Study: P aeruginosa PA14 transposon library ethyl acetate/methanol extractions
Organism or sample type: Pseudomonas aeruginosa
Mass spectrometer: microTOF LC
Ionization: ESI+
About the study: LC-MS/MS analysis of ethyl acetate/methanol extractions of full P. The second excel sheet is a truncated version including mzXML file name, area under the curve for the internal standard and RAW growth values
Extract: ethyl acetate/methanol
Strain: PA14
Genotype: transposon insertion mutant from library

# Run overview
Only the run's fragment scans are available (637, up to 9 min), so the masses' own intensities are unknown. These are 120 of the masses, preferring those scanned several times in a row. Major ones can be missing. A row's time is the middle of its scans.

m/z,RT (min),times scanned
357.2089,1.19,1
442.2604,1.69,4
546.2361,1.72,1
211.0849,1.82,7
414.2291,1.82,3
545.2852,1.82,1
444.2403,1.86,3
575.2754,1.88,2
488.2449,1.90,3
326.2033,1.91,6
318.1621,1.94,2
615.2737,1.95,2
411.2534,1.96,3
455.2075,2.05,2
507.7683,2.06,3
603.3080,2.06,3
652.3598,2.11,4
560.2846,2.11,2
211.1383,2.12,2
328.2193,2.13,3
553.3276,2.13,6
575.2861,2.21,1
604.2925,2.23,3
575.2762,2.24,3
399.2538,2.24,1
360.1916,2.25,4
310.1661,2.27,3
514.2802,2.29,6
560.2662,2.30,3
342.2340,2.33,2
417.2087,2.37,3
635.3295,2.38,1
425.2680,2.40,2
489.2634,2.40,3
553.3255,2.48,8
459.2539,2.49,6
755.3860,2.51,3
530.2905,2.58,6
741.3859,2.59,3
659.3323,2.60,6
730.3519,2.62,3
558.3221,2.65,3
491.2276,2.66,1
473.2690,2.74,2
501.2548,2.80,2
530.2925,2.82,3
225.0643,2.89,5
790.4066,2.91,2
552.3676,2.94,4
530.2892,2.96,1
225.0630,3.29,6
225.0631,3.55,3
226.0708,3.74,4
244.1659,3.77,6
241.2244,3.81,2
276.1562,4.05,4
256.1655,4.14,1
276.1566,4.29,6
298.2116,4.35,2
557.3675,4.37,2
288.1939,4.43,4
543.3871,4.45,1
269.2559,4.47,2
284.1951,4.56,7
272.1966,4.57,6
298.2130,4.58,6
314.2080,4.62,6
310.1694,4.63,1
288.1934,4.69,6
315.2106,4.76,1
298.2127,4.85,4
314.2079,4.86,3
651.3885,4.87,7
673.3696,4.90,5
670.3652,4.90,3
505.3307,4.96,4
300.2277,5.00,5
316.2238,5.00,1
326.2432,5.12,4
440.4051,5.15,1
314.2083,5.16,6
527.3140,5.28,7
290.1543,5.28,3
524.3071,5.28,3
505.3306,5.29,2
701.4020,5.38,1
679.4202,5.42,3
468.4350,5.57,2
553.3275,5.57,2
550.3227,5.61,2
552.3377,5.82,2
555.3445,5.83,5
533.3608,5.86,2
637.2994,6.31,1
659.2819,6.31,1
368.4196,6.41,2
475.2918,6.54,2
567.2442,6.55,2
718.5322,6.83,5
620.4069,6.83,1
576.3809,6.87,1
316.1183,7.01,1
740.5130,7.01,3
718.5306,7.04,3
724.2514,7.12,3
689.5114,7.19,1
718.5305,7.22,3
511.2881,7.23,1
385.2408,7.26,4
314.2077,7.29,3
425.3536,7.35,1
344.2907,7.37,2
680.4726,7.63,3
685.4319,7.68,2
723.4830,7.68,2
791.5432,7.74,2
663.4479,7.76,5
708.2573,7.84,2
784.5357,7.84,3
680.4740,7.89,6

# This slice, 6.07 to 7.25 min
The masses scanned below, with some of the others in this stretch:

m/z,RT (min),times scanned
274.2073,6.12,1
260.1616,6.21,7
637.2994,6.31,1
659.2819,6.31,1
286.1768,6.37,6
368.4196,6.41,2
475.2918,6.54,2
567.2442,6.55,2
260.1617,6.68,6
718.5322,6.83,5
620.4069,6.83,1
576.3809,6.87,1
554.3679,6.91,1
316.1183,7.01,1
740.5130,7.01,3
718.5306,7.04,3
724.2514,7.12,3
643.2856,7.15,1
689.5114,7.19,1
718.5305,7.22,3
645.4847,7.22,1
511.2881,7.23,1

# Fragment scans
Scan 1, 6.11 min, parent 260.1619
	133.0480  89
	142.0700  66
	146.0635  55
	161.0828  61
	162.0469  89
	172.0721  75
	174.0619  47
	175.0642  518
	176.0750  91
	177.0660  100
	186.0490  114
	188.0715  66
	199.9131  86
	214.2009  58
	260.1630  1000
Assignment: Best ion formula, uncertain: C16H22NO2+.

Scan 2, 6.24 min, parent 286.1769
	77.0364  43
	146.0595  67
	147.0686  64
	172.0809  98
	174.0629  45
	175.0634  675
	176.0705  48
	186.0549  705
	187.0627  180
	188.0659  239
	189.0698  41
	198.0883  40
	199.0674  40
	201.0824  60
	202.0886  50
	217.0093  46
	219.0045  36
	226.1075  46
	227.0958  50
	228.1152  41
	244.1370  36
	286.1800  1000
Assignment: Ion C18H24NO2+, likely [M+H]+ of C18H23NO2; structure open. Confidence 0.75.
Structure candidates for C18H23NO2 [M+H]+, most likely first: 0.19 1-hydroxy-2-(non-1-en-1-yl)quinolin-4-one, CCCCCCCC=Cc1cc(=O)c2ccccc2n1O; 0.04 1-hydroxy-2-[(E)-non-2-enyl]quinolin-4-one, CCCCCCC=CCc1cc(=O)c2ccccc2n1O; 0.77 not listed
Assigned peaks: m/z 286.1800 C18H24NO2+ (precursor); m/z 202.0886 C12H12NO2+ (C6H12 lost); m/z 186.0549 C11H8NO2+; m/z 176.0705 C10H10NO2+; m/z 146.0595 C9H8NO+

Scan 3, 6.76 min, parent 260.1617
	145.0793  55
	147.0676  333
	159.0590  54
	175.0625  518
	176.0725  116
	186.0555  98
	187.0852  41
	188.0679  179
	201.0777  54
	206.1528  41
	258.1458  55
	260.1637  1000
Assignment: Tentatively 2-heptyl-3-hydroxy-4(1H)-Quinolone, CCCCCCCc1nc2ccccc2c(O)c1O (C16H21NO2, [M+H]+). Confidence 0.53.
Structure candidates for C16H21NO2 [M+H]+, most likely first: 0.53 2-heptyl-3-hydroxy-4(1H)-Quinolone, CCCCCCCc1nc2ccccc2c(O)c1O; 0.47 not listed
Assigned peaks: m/z 260.1637 C16H22NO2+ (precursor); m/z 206.1528 C13H20NO+ (C3H2O lost); m/z 176.0725 C10H10NO2+ (C6H12 lost)

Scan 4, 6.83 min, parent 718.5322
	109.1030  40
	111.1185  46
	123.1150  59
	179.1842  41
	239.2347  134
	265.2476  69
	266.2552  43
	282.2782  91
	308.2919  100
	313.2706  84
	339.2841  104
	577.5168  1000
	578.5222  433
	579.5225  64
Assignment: Ion C39H77NO8P+, likely [M+H]+ of C39H76NO8P; structure open. Confidence 0.98. Class: Glycerophospholipids.
Assigned peaks: m/z 577.5168 C37H69O4+; m/z 313.2706 C19H37O3+; m/z 308.2919 C20H38NO+; m/z 282.2782 C18H36NO+; m/z 239.2347 C16H31O+; m/z 123.1150 C9H15+; m/z 111.1185 C8H15+; m/z 109.1030 C8H13+

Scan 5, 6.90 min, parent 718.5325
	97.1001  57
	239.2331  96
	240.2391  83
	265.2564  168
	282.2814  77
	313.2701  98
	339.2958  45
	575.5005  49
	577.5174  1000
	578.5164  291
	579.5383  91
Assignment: Ion C39H77NO8P+, likely [M+H]+ of C39H76NO8P; structure open. Confidence 0.95.
Assigned peaks: m/z 579.5383 C37H71O4+; m/z 578.5164 C36H68NO4+; m/z 577.5174 C37H69O4+; m/z 313.2701 C19H37O3+; m/z 282.2814 C18H36NO+; m/z 97.1001 C7H13+

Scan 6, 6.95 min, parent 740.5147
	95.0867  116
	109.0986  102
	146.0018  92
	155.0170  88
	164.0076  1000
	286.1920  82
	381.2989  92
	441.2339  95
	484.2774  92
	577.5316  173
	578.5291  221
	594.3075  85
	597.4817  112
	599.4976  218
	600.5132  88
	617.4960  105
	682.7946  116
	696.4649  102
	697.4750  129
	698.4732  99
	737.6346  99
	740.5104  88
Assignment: Best ion formula, uncertain: C39H76NNaO8P+. Confidence 0.58.
Assigned peaks: m/z 698.4732 C36H70NNaO8P+ (C3H6 lost); m/z 697.4750 C37H71NaO8P+ (C2H5N lost); m/z 696.4649 C36H68NNaO8P+ (C3H8 lost); m/z 599.4976 C37H68NaO4+; m/z 577.5316 C34H74O4P+; m/z 484.2774 C23H44NNaO6P+; m/z 164.0076 C2H8NNaO4P+; m/z 146.0018 C4H5NO3P+; m/z 95.0867 C7H11+

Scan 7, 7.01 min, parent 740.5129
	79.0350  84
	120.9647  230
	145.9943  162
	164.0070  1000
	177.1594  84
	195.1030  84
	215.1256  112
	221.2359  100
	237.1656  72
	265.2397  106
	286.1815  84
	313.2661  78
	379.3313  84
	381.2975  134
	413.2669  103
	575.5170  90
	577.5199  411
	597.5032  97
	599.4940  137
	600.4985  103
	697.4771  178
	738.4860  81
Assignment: Best ion formula, uncertain: C39H76NNaO8P+. Confidence 0.58.
Assigned peaks: m/z 697.4771 C37H71NaO8P+ (C2H5N lost); m/z 575.5170 C34H72O4P+; m/z 413.2669 C19H42O7P+; m/z 286.1815 C18H24NO2+; m/z 237.1656 C18H21+; m/z 195.1030 C11H15O3+; m/z 164.0070 C2H8NNaO4P+

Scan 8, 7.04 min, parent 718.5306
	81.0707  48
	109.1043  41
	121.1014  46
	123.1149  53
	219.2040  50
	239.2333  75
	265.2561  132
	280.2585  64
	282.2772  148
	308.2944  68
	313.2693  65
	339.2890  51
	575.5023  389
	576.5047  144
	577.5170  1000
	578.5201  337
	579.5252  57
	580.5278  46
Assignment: Tentatively the lipid PE 34:2 (C39H74NO8P, [M+H]+). What was isolated is the M+2 isotope of that ion. Confidence 0.63.

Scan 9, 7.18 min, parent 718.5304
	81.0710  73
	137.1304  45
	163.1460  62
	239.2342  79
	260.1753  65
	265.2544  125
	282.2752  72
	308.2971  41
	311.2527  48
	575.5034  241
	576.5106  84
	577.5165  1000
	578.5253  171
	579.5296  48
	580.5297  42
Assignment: Best ion formula, uncertain: C39H77NO8P+. Confidence 0.58.
Assigned peaks: m/z 578.5253 C33H73NO4P+; m/z 577.5165 C37H69O4+; m/z 576.5106 C33H71NO4P+; m/z 575.5034 C37H67O4+; m/z 308.2971 C20H38NO+; m/z 265.2544 C18H33O+; m/z 239.2342 C16H31O+; m/z 81.0710 C6H9+

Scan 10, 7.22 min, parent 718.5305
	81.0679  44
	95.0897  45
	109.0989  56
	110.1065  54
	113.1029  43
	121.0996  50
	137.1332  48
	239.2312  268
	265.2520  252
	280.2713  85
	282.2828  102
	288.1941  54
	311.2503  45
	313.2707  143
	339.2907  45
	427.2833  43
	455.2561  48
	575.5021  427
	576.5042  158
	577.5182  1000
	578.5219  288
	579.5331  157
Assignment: Best ion formula, uncertain: C39H75NO8P+. What was isolated is the M+2 isotope of that ion. Confidence 0.62.

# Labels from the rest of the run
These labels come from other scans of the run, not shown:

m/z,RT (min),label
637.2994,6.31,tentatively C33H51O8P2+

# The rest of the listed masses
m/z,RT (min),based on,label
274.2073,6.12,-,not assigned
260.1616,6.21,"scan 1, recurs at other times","tentatively C16H22NO2+ (perhaps background, or a peak's tail)"
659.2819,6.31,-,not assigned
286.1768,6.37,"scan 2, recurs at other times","probably C18H23NO2 [M+H]+ (perhaps background, or a peak's tail)"
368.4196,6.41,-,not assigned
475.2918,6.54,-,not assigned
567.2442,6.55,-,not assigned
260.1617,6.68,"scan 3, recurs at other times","tentatively 2-heptyl-3-hydroxy-4(1H)-Quinolone, C16H21NO2 [M+H]+ (perhaps background, or a peak's tail)"
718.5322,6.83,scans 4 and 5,probably C39H76NO8P [M+H]+
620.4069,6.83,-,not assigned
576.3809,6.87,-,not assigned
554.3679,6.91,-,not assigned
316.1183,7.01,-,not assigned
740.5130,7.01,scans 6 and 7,tentatively C39H76NNaO8P+
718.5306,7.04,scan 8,perhaps an isotope peak of C39H75NO8P+
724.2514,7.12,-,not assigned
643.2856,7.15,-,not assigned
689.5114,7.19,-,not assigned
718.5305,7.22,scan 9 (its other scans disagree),tentatively C39H77NO8P+
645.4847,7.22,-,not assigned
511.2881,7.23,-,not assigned